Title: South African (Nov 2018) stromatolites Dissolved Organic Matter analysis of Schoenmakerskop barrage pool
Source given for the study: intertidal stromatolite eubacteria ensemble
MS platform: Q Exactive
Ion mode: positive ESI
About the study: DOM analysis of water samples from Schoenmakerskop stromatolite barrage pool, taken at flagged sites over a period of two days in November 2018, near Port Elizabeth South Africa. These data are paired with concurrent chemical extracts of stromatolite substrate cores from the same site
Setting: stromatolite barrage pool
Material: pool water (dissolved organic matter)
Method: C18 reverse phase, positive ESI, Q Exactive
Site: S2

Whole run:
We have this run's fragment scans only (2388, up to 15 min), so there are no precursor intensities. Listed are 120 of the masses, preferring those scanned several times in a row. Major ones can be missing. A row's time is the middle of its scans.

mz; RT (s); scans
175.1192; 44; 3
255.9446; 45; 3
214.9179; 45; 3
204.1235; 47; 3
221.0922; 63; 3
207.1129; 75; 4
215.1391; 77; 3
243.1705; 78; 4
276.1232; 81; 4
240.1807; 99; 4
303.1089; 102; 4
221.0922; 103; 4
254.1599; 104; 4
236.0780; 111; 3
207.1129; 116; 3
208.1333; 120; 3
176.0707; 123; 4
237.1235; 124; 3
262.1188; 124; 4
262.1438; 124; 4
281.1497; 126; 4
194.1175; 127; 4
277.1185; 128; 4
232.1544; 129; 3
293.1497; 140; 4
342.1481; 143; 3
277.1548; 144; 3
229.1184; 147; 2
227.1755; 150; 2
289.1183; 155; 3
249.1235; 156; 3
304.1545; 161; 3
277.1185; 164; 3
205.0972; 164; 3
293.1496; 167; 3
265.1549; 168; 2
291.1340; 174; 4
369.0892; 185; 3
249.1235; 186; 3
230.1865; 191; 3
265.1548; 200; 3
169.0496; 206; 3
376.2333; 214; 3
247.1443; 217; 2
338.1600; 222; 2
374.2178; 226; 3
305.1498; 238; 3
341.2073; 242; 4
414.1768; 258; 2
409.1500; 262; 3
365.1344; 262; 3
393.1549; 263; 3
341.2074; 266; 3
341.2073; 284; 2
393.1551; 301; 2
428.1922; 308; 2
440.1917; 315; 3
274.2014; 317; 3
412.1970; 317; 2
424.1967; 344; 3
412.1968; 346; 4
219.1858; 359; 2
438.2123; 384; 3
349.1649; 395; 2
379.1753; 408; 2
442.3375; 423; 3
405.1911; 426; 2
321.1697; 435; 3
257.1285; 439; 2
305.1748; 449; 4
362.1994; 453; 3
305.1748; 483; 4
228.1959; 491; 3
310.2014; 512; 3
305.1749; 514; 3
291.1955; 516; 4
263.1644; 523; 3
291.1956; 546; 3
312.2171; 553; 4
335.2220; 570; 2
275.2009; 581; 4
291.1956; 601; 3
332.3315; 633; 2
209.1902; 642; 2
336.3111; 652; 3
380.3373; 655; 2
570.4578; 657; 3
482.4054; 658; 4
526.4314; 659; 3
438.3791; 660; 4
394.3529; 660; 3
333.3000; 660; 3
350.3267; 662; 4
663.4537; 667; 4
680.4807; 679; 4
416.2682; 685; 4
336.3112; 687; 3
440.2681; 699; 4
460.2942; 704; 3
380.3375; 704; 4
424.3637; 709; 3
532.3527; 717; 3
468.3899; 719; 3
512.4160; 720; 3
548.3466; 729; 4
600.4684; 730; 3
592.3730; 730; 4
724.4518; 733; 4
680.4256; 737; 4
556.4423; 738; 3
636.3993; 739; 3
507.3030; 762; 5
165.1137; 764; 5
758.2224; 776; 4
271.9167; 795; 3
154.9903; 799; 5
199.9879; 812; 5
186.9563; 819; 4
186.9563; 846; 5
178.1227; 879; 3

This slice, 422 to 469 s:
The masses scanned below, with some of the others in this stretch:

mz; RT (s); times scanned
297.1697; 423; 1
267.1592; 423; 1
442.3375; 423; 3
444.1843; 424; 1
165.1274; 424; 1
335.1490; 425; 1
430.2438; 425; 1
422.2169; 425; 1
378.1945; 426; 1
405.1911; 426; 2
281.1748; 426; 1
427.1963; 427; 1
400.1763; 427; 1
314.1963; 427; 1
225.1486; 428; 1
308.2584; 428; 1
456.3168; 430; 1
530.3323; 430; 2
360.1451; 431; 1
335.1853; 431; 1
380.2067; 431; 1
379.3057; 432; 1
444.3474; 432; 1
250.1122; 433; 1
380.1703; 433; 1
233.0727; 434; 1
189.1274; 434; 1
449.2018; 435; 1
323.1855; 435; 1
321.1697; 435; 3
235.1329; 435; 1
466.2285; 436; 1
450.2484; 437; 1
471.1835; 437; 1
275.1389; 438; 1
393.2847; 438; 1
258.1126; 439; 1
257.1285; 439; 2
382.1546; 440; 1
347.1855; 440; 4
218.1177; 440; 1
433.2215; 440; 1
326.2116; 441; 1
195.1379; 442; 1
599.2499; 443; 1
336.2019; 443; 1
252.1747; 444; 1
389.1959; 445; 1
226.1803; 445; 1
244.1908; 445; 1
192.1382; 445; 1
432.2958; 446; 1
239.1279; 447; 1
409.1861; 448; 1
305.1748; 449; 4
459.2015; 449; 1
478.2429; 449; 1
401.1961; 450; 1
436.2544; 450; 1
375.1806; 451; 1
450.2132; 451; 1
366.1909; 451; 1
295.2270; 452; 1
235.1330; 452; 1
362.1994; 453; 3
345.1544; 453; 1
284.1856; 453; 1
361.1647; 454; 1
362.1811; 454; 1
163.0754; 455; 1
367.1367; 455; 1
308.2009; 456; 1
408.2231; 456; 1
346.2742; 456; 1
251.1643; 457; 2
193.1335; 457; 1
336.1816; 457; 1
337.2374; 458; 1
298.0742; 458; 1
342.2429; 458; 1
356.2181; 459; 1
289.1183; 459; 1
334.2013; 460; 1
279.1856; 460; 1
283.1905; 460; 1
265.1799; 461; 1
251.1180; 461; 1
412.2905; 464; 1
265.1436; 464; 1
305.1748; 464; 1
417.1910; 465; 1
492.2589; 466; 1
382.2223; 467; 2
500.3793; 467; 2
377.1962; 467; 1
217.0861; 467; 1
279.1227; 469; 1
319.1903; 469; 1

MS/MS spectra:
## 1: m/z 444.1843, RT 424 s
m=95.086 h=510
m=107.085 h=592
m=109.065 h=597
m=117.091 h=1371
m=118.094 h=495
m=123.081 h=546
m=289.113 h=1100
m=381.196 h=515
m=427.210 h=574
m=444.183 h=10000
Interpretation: Tentative formulas, best first: C24H30NO5S+, score 0.39; C18H31NNaO10+, score 0.18. Low-mass fragments fit 123.081 C8H11O+, 117.091 C6H13O2+, 109.065 C7H9O+, 107.085 C8H11+, 95.086 C7H11+.

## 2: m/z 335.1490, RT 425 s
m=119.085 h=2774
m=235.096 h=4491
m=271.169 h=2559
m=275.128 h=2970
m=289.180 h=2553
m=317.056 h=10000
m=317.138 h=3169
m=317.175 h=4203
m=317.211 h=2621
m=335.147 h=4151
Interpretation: Best ion formula, uncertain: C18H23O6+. (p = 0.79).
Peak assignments:
  335.147: C18H23O6+ (precursor)
  317.138: C18H21O5+ (H2O lost)
  275.128: C16H19O4+ (C2H4O2 lost)
  235.096: C13H15O4+ (C5H8O2 lost)
  119.085: C9H11+

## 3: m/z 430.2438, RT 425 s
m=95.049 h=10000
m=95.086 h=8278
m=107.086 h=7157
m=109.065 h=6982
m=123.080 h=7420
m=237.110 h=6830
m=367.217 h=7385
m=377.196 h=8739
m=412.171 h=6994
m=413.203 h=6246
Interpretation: C21H36NO8+; most likely C21H32O8 as [M+NH4]+. No structure assigned. (p = 0.89).
Peak assignments:
  377.196: C21H29O6+ (2 H2O + NH3 lost)
  123.080: C8H11O+
  109.065: C7H9O+
  107.086: C8H11+
  95.086: C7H11+
  95.049: C6H7O+

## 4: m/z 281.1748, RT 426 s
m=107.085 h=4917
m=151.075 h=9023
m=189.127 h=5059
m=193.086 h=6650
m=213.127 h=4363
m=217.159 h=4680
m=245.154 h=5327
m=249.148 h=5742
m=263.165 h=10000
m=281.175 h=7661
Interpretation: Composition C16H25O4+; not identified further. (p = 1.00).
Peak assignments:
  281.175: C16H25O4+ (precursor)
  249.148: C15H21O3+ (CH4O lost)
  245.154: C16H21O2+ (2 H2O lost)
  217.159: C15H21O+ (CH2O2 + H2O lost)
  213.127: C15H17O+
  193.086: C11H13O3+ (C5H12O lost)
  189.127: C13H17O+ (C3H8O3 lost)
  151.075: C9H11O2+ (C7H14O2 lost)
  107.085: C8H11+ (C8H14O4 lost)

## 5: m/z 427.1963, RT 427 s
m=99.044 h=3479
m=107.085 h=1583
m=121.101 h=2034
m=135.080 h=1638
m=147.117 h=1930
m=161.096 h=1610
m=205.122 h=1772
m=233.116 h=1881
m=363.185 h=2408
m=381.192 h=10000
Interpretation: Best ion formula, uncertain: C21H31O9+. (p = 0.82).
Peak assignments:
  233.116: C14H17O3+ (C7H14O6 lost)
  205.122: C13H17O2+
  161.096: C11H13O+
  147.117: C11H15+
  135.080: C9H11O+
  121.101: C9H13+
  107.085: C8H11+
  99.044: C5H7O2+

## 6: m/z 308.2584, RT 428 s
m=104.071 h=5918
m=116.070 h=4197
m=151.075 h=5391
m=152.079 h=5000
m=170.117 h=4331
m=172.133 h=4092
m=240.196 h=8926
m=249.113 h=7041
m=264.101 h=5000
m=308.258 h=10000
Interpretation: Best ion formula, uncertain: C19H34NO2+. (p = 0.79).
Peak assignments:
  308.258: C19H34NO2+ (precursor)
  240.196: C14H26NO2+ (C5H8 lost)
  172.133: C9H18NO2+ (C10H16 lost)
  170.117: C9H16NO2+ (C10H18 lost)
  151.075: C9H11O2+ (C10H23N lost)
  116.070: C5H10NO2+ (C14H24 lost)
  104.071: C4H10NO2+

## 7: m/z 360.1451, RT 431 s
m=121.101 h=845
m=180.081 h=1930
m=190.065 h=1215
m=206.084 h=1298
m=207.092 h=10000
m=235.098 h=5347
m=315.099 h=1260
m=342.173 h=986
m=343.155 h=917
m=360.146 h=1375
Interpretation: C20H18N5O2+; most likely C20H17N5O2 as [M+H]+. No structure assigned. (p = 0.85). Class: Benzene and substituted derivatives. A better scan would help confirm this.
Peak assignments:
  360.146: C20H18N5O2+ (precursor)
  315.099: C19H13N3O2+•
  235.098: C14H11N4+ (C6H7NO2 lost)
  207.092: C14H11N2+ (C6H7N3O2 lost)
  206.084: C14H10N2+•
  190.065: C14H8N+ (C6H10N4O2 lost)
  180.081: C13H10N+ (C7H8N4O2 lost)

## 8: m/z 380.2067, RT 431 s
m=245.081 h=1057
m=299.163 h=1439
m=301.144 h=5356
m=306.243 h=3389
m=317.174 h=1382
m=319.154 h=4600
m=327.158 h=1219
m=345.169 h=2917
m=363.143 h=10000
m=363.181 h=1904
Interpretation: C20H30NO6+; most likely C20H26O6 as [M+NH4]+. No structure assigned. (p = 0.99).
Peak assignments:
  363.181: C20H27O6+ (NH3 lost)
  345.169: C20H25O5+ (H2O + NH3 lost)
  327.158: C20H23O4+ (2 H2O + NH3 lost)
  319.154: C18H23O5+ (C2H7NO lost)
  317.174: C19H25O4+ (CH5NO2 lost)
  301.144: C18H21O4+
  299.163: C19H23O3+

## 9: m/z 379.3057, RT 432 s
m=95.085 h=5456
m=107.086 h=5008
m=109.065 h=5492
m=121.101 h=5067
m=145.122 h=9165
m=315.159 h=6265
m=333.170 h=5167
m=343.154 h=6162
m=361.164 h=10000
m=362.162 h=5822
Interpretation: Best ion formula, uncertain: C20H43O6+. The call may need more than this one scan. (p = 0.77).
Peak assignments:
  145.122: C8H17O2+
  121.101: C9H13+
  109.065: C7H9O+
  107.086: C8H11+
  95.085: C7H11+

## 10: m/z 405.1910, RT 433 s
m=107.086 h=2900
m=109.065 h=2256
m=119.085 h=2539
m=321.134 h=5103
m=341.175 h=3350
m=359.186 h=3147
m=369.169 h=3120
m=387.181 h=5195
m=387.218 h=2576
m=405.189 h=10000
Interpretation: C22H29O7+; most likely C22H28O7 as [M+H]+. No structure assigned. (p = 0.87).
Peak assignments:
  405.189: C22H29O7+ (precursor)
  387.181: C22H27O6+ (H2O lost)
  369.169: C22H25O5+ (2 H2O lost)
  341.175: C21H25O4+ (CH2O2 + H2O lost)
  119.085: C9H11+
  109.065: C7H9O+
  107.086: C8H11+

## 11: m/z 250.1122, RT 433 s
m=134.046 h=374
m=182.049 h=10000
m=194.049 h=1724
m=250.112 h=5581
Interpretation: Tentatively N-(3-methylbut-2-enyl)-2-methylsulfanyl-7H-purin-6-amine, CSc1nc(NCC=C(C)C)c2[nH]cnc2n1 (C11H15N5S, [M+H]+). (p = 0.61).
Peak assignments:
  250.112: C11H16N5S+ (precursor)
  194.049: C7H8N5S+ (C4H8 lost)
  182.049: C6H8N5S+ (C5H8 lost)
Chance of each structure for C11H15N5S [M+H]+:
  N-(3-methylbut-2-enyl)-2-methylsulfanyl-7H-purin-6-amine, CSc1nc(NCC=C(C)C)c2[nH]cnc2n1 (61%)
  other (39%)

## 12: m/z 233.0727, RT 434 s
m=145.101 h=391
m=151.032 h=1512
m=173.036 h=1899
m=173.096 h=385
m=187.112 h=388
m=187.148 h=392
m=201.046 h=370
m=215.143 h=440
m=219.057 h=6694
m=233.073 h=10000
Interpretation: Tentatively [methoxy(phenyl)phosphoryl]benzene, COP(=O)(c1ccccc1)c1ccccc1 (C13H13O2P, [M+H]+). (p = 0.63).
Peak assignments:
  233.073: C13H14O2P+ (precursor)
  219.057: C12H12O2P+ (CH2 lost)
Chance of each structure for C13H13O2P [M+H]+:
  [methoxy(phenyl)phosphoryl]benzene, COP(=O)(c1ccccc1)c1ccccc1 (63%)
  other (37%)

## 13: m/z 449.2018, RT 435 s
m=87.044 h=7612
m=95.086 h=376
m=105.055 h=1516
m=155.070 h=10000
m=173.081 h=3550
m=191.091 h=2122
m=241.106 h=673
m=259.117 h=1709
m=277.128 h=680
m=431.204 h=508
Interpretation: Tentatively CC(O)CC(=O)OC(C)CC(=O)OC(C)CC(=O)OC(C)CC(=O)OC(C)CC(=O)O or a related isomer (C20H32O11, [M+H]+). (p = 0.51). Class: Carboxylic acids and derivatives.
Peak assignments:
  277.128: C12H21O7+ (C8H12O4 lost)
  259.117: C12H19O6+ (C8H14O5 lost)
  241.106: C12H17O5+
  191.091: C8H15O5+
  173.081: C8H13O4+
  155.070: C8H11O3+
  105.055: C4H9O3+
  87.044: C4H7O2+
Chance of each structure for C20H32O11 [M+H]+:
  CC(O)CC(=O)OC(C)CC(=O)OC(C)CC(=O)OC(C)CC(=O)OC(C)CC(=O)O (31%)
  other (69%)

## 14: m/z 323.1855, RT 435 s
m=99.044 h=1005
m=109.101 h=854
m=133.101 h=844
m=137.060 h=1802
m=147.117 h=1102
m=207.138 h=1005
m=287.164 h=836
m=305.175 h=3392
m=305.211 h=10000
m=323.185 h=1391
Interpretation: Composition C18H27O5+; not identified further.

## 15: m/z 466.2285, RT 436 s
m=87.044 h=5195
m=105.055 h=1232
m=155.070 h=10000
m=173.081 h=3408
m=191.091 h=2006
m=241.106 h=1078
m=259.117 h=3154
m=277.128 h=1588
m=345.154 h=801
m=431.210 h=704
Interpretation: Appears at about the same time as scan 13, and together they fit one molecule, C20H32O11, as [M+H]+ there and [M+NH4]+ here. Likely CC(O)CC(=O)OC(C)CC(=O)OC(C)CC(=O)OC(C)CC(=O)OC(C)CC(=O)O (C20H32O11, [M+NH4]+). (p = 0.72). Class: Carboxylic acids and derivatives.
Peak assignments:
  345.154: C16H25O8+ (C4H11NO3 lost)
  277.128: C12H21O7+ (C8H15NO4 lost)
  259.117: C12H19O6+
  241.106: C12H17O5+
  191.091: C8H15O5+
  173.081: C8H13O4+
  155.070: C8H11O3+
  105.055: C4H9O3+
  87.044: C4H7O2+
Chance of each structure for C20H32O11 [M+NH4]+:
  CC(O)CC(=O)OC(C)CC(=O)OC(C)CC(=O)OC(C)CC(=O)OC(C)CC(=O)O (72%)
  other (28%)

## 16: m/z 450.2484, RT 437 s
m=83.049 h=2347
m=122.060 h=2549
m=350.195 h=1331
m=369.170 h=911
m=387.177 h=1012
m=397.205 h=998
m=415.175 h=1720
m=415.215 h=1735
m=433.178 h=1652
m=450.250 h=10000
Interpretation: Composition C24H36NO7+; not identified further. A better scan would help confirm this. (p = 0.93).
Peak assignments:
  450.250: C24H36NO7+ (precursor)
  369.170: C22H25O5+
  350.195: C19H28NO5+ (C5H8O2 lost)
  83.049: C5H7O+

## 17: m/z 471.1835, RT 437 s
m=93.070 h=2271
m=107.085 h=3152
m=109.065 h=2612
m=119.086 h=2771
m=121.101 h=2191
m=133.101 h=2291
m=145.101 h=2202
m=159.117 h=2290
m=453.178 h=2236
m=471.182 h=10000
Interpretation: Appears at about the same time as scan 15, and the two masses fit one molecule, C20H32O11, as [M+NH4]+ there and [M+Na]+ here. The ion is then C20H32NaO11+.
Peak assignments:
  471.182: C20H32NaO11+ (precursor)
  159.117: C12H15+
  145.101: C11H13+
  133.101: C10H13+
  121.101: C9H13+
  119.086: C9H11+
  109.065: C7H9O+
  107.085: C8H11+
  93.070: C7H9+
Chance of each structure for C20H32O11 [M+Na]+:
  CC(O)CC(=O)OC(C)CC(=O)OC(C)CC(=O)OC(C)CC(=O)OC(C)CC(=O)O (34%)
  COCOC(C=CC(=O)O)C(C)OC(=O)C=CC(OCOC)C(C)OC(=O)CC(C)O (3%)
  other (63%)

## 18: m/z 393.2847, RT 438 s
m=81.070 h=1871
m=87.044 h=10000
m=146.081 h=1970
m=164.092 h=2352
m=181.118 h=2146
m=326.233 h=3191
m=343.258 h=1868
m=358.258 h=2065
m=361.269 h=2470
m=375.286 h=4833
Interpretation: Low-mass fragments fit 164.092 C6H14NO4+, 146.081 C6H12NO3+, 87.044 C4H7O2+, 81.070 C6H9+.

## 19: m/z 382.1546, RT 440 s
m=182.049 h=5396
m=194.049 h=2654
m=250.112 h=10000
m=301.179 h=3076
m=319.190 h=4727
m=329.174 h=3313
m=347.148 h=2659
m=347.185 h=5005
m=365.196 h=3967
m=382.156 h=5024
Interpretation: Likely CSc1nc(NCC=C(C)C)c2ncn(C3OC(CO)C(O)C3O)c2n1 (C16H23N5O4S, [M+H]+). (p = 0.71).
Peak assignments:
  382.156: C16H24N5O4S+ (precursor)
  250.112: C11H16N5S+ from *n1cnc2c(NCC=C(C)C)nc(SC)nc21
  194.049: C7H8N5S+ (C9H16O4 lost)
  182.049: C6H8N5S+
Chance of each structure for C16H23N5O4S [M+H]+:
  CSc1nc(NCC=C(C)C)c2ncn(C3OC(CO)C(O)C3O)c2n1 (71%)
  other (29%)

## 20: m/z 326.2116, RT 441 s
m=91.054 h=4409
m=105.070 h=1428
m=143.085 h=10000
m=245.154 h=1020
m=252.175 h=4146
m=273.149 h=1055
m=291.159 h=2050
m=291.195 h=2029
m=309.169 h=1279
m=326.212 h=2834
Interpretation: Likely Norpropoxyphene, CCC(=O)OC(Cc1ccccc1)(c1ccccc1)C(C)CNC (C21H27NO2, [M+H]+). (p = 0.82).
Peak assignments:
  326.212: C21H28NO2+ (precursor)
  252.175: C18H22N+ from *C(Cc1ccccc1)(c1ccccc1)C(C)CNC
  245.154: C16H21O2+ (C5H7N lost)
  143.085: C11H11+ (C10H17NO2 lost)
  105.070: C8H9+
  91.054: C7H7+ benzyl/tropylium
Chance of each structure for C21H27NO2 [M+H]+:
  Norpropoxyphene, CCC(=O)OC(Cc1ccccc1)(c1ccccc1)C(C)CNC (82%)
  [3-(dimethylamino)-2-methyl-1,1-diphenylpropyl] propanoate, CCC(=O)OC(c1ccccc1)(c1ccccc1)C(C)CN(C)C (5%)
  other (13%)

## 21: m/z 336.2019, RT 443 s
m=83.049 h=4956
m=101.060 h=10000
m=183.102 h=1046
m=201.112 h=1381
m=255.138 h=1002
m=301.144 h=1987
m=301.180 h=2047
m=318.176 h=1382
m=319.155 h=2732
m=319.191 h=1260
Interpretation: C15H30NO7+; most likely C15H26O7 as [M+NH4]+. No structure assigned. A better scan would help confirm this. (p = 0.92).
Peak assignments:
  201.112: C10H17O4+ (C5H13NO3 lost)
  183.102: C10H15O3+
  101.060: C5H9O2+
  83.049: C5H7O+

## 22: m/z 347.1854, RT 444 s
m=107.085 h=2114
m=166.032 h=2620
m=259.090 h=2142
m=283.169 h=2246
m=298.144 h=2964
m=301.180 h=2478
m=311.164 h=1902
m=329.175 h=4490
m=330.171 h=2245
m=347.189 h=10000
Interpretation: Losses from the precursor: H2O to 329.175, 2 H2O to 311.164, CH2O2 to 301.180, CH2O2 + H2O to 283.169. Low-mass fragments fit 107.085 C8H11+.

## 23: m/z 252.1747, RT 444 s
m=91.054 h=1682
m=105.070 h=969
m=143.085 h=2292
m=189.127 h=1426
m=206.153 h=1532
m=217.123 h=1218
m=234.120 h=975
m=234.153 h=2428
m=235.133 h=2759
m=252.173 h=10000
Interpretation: Composition C18H22N+; not identified further. A better scan would help confirm this.

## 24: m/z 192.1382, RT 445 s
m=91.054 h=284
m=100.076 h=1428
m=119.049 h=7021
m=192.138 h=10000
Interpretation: Tentatively DEET, CCN(CC)C(=O)c1cccc(C)c1 (C12H17NO, [M+H]+). (p = 0.61). Class: Benzene and substituted derivatives.
Peak assignments:
  192.138: C12H18NO+ (precursor)
  119.049: C8H7O+ (C4H11N lost)
  100.076: C5H10NO+ (C7H8 lost)
  91.054: C7H7+ (C5H11NO lost)
Chance of each structure for C12H17NO [M+H]+:
  DEET, CCN(CC)C(=O)c1cccc(C)c1 (61%)
  other (39%)

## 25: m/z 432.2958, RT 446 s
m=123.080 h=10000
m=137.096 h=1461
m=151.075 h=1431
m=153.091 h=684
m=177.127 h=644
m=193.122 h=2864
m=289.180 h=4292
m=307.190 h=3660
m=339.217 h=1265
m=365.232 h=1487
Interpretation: C22H42NO7+; most likely C22H38O7 as [M+NH4]+. No structure assigned. (p = 0.83).
Peak assignments:
  365.232: C21H33O5+
  339.217: C19H31O5+
  193.122: C12H17O2+
  177.127: C12H17O+
  153.091: C9H13O2+
  151.075: C9H11O2+
  137.096: C9H13O+
  123.080: C8H11O+
Chance of each structure for C22H38O7 [M+NH4]+:
  CCC1OC(=O)C(C)C(=O)C(C)CC(C)(OC)CC(C)C(=O)C(C)C(O)C1(C)O (11%)
  COC1C(C)CC2(CO2)C(=O)C(C)C(O)C(C)C(C)OC(=O)C(C)C(OC)C1C (5%)
  CCC1OC(=O)C(C)C(O)C(C)C2OC3(OC1(C)C(O)C3C)C(C)CC2(C)OC (4%)
  other (80%)

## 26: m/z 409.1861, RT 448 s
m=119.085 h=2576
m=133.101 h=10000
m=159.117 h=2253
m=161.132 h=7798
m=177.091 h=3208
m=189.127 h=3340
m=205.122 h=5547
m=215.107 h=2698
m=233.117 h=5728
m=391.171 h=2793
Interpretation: C21H29O8+; most likely C21H28O8 as [M+H]+. No structure assigned. (p = 0.81).
Peak assignments:
  233.117: C14H17O3+ (C7H12O5 lost)
  215.107: C14H15O2+ (C7H14O6 lost)
  205.122: C13H17O2+
  189.127: C13H17O+
  177.091: C11H13O2+
  161.132: C12H17+
  159.117: C12H15+
  133.101: C10H13+
  119.085: C9H11+

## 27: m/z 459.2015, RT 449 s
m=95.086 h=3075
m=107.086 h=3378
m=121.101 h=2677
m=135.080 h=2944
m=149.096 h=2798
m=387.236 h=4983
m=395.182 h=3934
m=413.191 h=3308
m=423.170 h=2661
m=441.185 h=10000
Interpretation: Best ion formula, uncertain: C25H31O8+. (p = 0.82).
Peak assignments:
  149.096: C10H13O+
  135.080: C9H11O+
  121.101: C9H13+
  107.086: C8H11+
  95.086: C7H11+

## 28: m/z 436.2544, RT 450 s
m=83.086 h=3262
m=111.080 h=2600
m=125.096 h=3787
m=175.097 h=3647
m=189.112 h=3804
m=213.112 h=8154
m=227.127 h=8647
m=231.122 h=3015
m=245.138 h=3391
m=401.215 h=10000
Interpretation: Best ion formula, uncertain: C20H38NO9+. (p = 0.85).
Peak assignments:
  245.138: C12H21O5+ (C8H17NO4 lost)
  231.122: C11H19O5+
  227.127: C12H19O4+
  213.112: C11H17O4+
  189.112: C9H17O4+
  175.097: C8H15O4+
  125.096: C8H13O+
  111.080: C7H11O+
  83.086: C6H11+

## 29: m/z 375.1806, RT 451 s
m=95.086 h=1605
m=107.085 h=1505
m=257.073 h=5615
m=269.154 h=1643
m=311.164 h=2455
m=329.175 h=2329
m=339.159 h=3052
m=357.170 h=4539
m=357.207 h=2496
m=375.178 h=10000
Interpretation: Composition C21H27O6+; not identified further. (p = 0.99).
Peak assignments:
  375.178: C21H27O6+ (precursor)
  357.170: C21H25O5+ (H2O lost)
  339.159: C21H23O4+ (2 H2O lost)
  329.175: C20H25O4+ (CH2O2 lost)
  311.164: C20H23O3+ (CH2O2 + H2O lost)
  269.154: C18H21O2+ (C3H6O4 lost)
  107.085: C8H11+
  95.086: C7H11+

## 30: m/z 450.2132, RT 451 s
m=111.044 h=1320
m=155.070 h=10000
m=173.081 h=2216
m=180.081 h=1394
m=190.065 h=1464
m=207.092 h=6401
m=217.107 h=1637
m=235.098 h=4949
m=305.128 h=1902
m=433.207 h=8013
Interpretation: Best ion formula, uncertain: C23H32NO8+. A better scan would help confirm this.

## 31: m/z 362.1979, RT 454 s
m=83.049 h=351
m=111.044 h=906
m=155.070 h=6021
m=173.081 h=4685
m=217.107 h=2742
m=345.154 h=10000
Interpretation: Low-mass fragments fit 173.081 C8H13O4+, 155.070 C8H11O3+, 111.044 C6H7O2+.

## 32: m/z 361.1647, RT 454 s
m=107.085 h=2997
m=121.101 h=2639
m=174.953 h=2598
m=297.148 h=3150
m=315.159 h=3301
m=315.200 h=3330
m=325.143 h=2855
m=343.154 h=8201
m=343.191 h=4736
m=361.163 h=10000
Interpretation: C20H25O6+; most likely C20H24O6 as [M+H]+. No structure assigned. (p = 0.75).
Peak assignments:
  361.163: C20H25O6+ (precursor)
  343.154: C20H23O5+ (H2O lost)
  325.143: C20H21O4+ (2 H2O lost)
  315.159: C19H23O4+ (CH2O2 lost)
  297.148: C19H21O3+ (CH2O2 + H2O lost)
  121.101: C9H13+
  107.085: C8H11+

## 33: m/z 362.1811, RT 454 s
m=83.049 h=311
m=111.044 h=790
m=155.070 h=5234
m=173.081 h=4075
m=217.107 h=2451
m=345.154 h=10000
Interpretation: Tentatively 1,4,11,14-tetraoxacycloicosane-5,10,15,20-tetrone, O=C1CCCCC(=O)OCCOC(=O)CCCCC(=O)OCCO1 (C16H24O8, [M+NH4]+). (p = 0.54). Class: Carboxylic acids and derivatives.
Peak assignments:
  345.154: C16H25O8+ (NH3 lost)
  217.107: C10H17O5+ (C6H11NO3 lost)
  173.081: C8H13O4+ (C8H15NO4 lost)
  155.070: C8H11O3+
  111.044: C6H7O2+
Chance of each structure for C16H24O8 [M+NH4]+:
  1,4,11,14-tetraoxacycloicosane-5,10,15,20-tetrone, O=C1CCCCC(=O)OCCOC(=O)CCCCC(=O)OCCO1 (54%)
  1,6,11,16-tetraoxacycloicosane-2,5,12,15-tetrone, O=C1CCC(=O)OCCCCOC(=O)CCC(=O)OCCCCO1 (3%)
  other (43%)

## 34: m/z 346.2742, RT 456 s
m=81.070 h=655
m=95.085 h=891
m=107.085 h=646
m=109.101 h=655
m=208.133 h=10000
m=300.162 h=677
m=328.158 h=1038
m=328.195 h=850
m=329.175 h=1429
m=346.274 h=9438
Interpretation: Best ion formula, uncertain: C22H36NO2+. The call may need more than this one scan. (p = 0.58).
Peak assignments:
  346.274: C22H36NO2+ (precursor)
  208.133: C12H18NO2+ (C10H18 lost)
  109.101: C8H13+
  107.085: C8H11+
  95.085: C7H11+
  81.070: C6H9+

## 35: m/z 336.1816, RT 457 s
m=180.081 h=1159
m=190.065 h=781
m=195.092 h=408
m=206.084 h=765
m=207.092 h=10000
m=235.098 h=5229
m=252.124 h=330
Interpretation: Likely N-[[4-[2-(2H-tetrazol-5-yl)phenyl]phenyl]methyl]pentanamide, CCCCC(=O)NCc1ccc(-c2ccccc2-c2nn[nH]n2)cc1 (C19H21N5O, [M+H]+). (p = 0.74). Class: Benzene and substituted derivatives.
Peak assignments:
  235.098: C14H11N4+ from *Cc1ccc(-c2ccccc2-c2nn[nH]n2)cc1
  207.092: C14H11N2+ (C5H11N3O lost)
  195.092: C13H11N2+ (C6H11N3O lost)
  190.065: C14H8N+ (C5H14N4O lost)
  180.081: C13H10N+ (C6H12N4O lost)
Chance of each structure for C19H21N5O [M+H]+:
  N-[[4-[2-(2H-tetrazol-5-yl)phenyl]phenyl]methyl]pentanamide, CCCCC(=O)NCc1ccc(-c2ccccc2-c2nn[nH]n2)cc1 (74%)
  other (26%)

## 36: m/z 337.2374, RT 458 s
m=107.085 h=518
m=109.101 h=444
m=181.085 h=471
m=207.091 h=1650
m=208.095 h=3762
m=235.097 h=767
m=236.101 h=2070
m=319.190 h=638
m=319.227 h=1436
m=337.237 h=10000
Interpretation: Composition C20H33O4+; not identified further.

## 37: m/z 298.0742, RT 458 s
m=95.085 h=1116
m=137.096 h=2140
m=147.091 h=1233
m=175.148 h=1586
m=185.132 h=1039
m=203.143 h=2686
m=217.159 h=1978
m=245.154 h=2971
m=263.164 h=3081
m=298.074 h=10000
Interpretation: Low-mass fragments fit 137.096 C9H13O+, 95.085 C7H11+.

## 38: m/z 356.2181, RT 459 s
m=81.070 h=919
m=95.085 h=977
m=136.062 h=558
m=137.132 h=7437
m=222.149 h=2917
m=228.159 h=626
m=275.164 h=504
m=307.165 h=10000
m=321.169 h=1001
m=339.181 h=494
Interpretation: Best ion formula, uncertain: C17H30N3O5+. The call may need more than this one scan. (p = 0.67).
Peak assignments:
  307.165: C16H23N2O4+
  228.159: C12H22NO3+ (C5H8N2O2 lost)
  222.149: C13H20NO2+ (C4H10N2O3 lost)
  137.132: C10H17+
  95.085: C7H11+
  81.070: C6H9+
Chance of each structure for C17H29N3O5 [M+H]+:
  N(alpha)-acetyl-N(tele)-(1,4-dihydroxynonan-3-yl)-histidine, CCCCCC(O)C(CCO)n1cnc(CC(NC(C)=O)C(=O)O)c1 (34%)
  other (66%)

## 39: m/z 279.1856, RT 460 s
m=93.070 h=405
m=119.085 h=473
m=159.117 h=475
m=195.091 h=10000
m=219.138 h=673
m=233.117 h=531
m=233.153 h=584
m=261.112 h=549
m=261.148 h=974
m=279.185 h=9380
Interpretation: Best ion formula, uncertain: C19H23N2+. (p = 0.65).
Peak assignments:
  279.185: C19H23N2+ (precursor)
  195.091: C13H11N2+ (C6H12 lost)
  159.117: C12H15+ (C7H8N2 lost)
  119.085: C9H11+ (C10H12N2 lost)
  93.070: C7H9+ (C12H14N2 lost)

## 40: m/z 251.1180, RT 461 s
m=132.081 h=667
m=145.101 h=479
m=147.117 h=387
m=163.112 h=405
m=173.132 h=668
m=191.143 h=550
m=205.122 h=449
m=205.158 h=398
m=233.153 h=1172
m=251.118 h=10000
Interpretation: Low-mass fragments fit 173.132 C13H17+, 163.112 C11H15O+, 147.117 C11H15+, 145.101 C11H13+, 132.081 C9H10N+.

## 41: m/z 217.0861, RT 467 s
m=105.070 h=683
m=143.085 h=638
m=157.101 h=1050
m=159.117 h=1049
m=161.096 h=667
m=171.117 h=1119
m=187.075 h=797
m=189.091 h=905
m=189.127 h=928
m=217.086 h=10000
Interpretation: Best ion formula, uncertain: C13H13O3+. (p = 0.84).
Peak assignments:
  217.086: C13H13O3+ (precursor)
  189.091: C12H13O2+ (CO lost)
  187.075: C12H11O2+ (CH2O lost)
  161.096: C11H13O+ (C2O2 lost)
  143.085: C11H11+ (C2H2O3 lost)
  105.070: C8H9+ (C5H4O3 lost)

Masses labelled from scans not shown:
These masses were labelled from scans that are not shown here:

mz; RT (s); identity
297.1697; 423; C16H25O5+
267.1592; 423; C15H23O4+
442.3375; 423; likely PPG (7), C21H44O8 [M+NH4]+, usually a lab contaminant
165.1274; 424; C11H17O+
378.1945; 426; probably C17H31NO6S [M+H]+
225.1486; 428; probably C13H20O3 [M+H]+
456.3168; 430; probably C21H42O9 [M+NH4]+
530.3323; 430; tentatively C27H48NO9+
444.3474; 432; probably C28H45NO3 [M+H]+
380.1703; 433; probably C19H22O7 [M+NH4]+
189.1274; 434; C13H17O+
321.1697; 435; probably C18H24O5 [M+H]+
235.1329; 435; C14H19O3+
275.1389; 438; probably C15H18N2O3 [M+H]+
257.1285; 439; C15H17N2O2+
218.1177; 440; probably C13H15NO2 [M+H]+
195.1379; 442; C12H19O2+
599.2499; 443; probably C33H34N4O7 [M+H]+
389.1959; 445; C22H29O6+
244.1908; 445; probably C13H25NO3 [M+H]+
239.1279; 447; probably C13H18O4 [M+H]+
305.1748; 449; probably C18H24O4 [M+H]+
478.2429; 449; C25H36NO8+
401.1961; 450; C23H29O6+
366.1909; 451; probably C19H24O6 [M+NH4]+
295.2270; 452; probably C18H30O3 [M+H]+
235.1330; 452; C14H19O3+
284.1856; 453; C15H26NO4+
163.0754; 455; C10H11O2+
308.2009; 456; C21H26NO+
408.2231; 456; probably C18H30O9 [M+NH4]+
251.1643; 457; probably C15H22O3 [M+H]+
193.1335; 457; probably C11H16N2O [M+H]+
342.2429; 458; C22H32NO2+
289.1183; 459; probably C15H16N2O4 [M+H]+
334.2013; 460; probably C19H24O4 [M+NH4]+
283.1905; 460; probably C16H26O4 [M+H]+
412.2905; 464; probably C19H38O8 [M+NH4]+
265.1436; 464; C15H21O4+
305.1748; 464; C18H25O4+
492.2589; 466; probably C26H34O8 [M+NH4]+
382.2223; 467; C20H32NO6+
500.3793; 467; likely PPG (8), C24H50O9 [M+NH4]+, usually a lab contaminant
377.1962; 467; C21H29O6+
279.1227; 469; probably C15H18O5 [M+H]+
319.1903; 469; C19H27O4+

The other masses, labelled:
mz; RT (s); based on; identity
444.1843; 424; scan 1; unassigned
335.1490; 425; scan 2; tentatively C18H23O6+
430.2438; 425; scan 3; probably C21H32O8 [M+NH4]+
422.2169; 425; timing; probably [M+NH4]+ of the molecule that gives 405.1911 (C22H28O7)
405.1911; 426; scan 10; probably C22H28O7 [M+H]+
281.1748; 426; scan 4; C16H25O4+
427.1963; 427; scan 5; tentatively C21H31O9+
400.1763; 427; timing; probably [M+Na]+ of the molecule that gives 378.1945 (C17H31NO6S)
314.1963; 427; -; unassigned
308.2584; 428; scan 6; tentatively C19H34NO2+
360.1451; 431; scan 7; probably C20H17N5O2 [M+H]+
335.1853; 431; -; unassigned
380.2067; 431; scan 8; probably C20H26O6 [M+NH4]+
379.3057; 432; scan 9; tentatively C20H43O6+
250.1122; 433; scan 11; tentatively N-(3-methylbut-2-enyl)-2-methylsulfanyl-7H-purin-6-amine, C11H15N5S [M+H]+
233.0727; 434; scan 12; tentatively [methoxy(phenyl)phosphoryl]benzene, C13H13O2P [M+H]+, usually a lab contaminant
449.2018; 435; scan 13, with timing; probably [M+H]+ of the molecule that gives 466.2285 (C20H32O11)
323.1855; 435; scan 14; probably C18H27O5+
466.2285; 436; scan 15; likely CC(O)CC(=O)OC(C)CC(=O)OC(C)CC(=O)OC(C)CC(=O)OC(C)CC(=O)O, C20H32O11 [M+NH4]+
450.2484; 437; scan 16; probably C24H36NO7+
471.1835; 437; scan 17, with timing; probably [M+Na]+ of the molecule that gives 466.2285 (C20H32O11)
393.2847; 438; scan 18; unassigned
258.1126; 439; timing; probably [M+H-NH3]+ of the molecule that gives 275.1389 (C15H18N2O3)
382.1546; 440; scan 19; likely CSc1nc(NCC=C(C)C)c2ncn(C3OC(CO)C(O)C3O)c2n1, C16H23N5O4S [M+H]+
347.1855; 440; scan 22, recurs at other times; unassigned (perhaps background, or a peak's tail)
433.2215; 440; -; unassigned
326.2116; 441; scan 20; likely Norpropoxyphene, C21H27NO2 [M+H]+
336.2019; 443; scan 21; probably C15H26O7 [M+NH4]+
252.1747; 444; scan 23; probably C18H22N+
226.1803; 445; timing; probably [M+H-H2O]+ of the molecule that gives 244.1908 (C13H25NO3)
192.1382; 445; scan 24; tentatively DEET, C12H17NO [M+H]+
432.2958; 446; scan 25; probably C22H38O7 [M+NH4]+
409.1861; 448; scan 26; probably C21H28O8 [M+H]+
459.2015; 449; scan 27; tentatively C25H31O8+
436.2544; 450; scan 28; tentatively C20H38NO9+
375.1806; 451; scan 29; C21H27O6+
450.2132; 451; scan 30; tentatively C23H32NO8+
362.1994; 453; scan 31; unassigned
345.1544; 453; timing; probably [M+H]+ of the molecule that gives 362.1811 (C16H24O8), usually a lab contaminant
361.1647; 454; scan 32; probably C20H24O6 [M+H]+
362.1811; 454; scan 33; tentatively 1,4,11,14-tetraoxacycloicosane-5,10,15,20-tetrone, C16H24O8 [M+NH4]+, usually a lab contaminant
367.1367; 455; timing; probably [M+Na]+ of the molecule that gives 362.1811 (C16H24O8), usually a lab contaminant
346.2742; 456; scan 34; tentatively C22H36NO2+
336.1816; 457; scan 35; likely N-[[4-[2-(2H-tetrazol-5-yl)phenyl]phenyl]methyl]pentanamide, C19H21N5O [M+H]+
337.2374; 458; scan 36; probably C20H33O4+
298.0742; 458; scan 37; unassigned
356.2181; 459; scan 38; tentatively C17H30N3O5+
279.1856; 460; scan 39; tentatively C19H23N2+
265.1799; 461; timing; probably [M+H-H2O]+ of the molecule that gives 283.1905 (C16H26O4)
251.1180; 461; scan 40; unassigned
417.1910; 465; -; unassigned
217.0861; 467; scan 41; tentatively C13H13O3+

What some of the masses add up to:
- At 426 s, 2 masses probably come from one molecule, C17H31NO6S: 378.1945 [M+H]+ and 400.1763 [M+Na]+.
- At 426 s, 2 masses probably come from one molecule, C22H28O7: 405.1911 [M+H]+ and 422.2169 [M+NH4]+.
- At 436 s, 3 masses probably come from one molecule, likely CC(O)CC(=O)OC(C)CC(=O)OC(C)CC(=O)OC(C)CC(=O)OC(C)CC(=O)O (C20H32O11): 466.2285 [M+NH4]+, 449.2018 [M+H]+ and 471.1835 [M+Na]+.
- At 438 s, 2 masses probably come from one molecule, C15H18N2O3: 275.1389 [M+H]+ and 258.1126 [M+H-NH3]+.
- At 445 s, 2 masses probably come from one molecule, C13H25NO3: 244.1908 [M+H]+ and 226.1803 [M+H-H2O]+.
- At 454 s, 3 masses probably come from one molecule, tentatively 1,4,11,14-tetraoxacycloicosane-5,10,15,20-tetrone (C16H24O8), usually a lab contaminant: 362.1811 [M+NH4]+, 345.1544 [M+H]+ and 367.1367 [M+Na]+.
- At 460 s, 2 masses probably come from one molecule, C16H26O4: 283.1905 [M+H]+ and 265.1799 [M+H-H2O]+.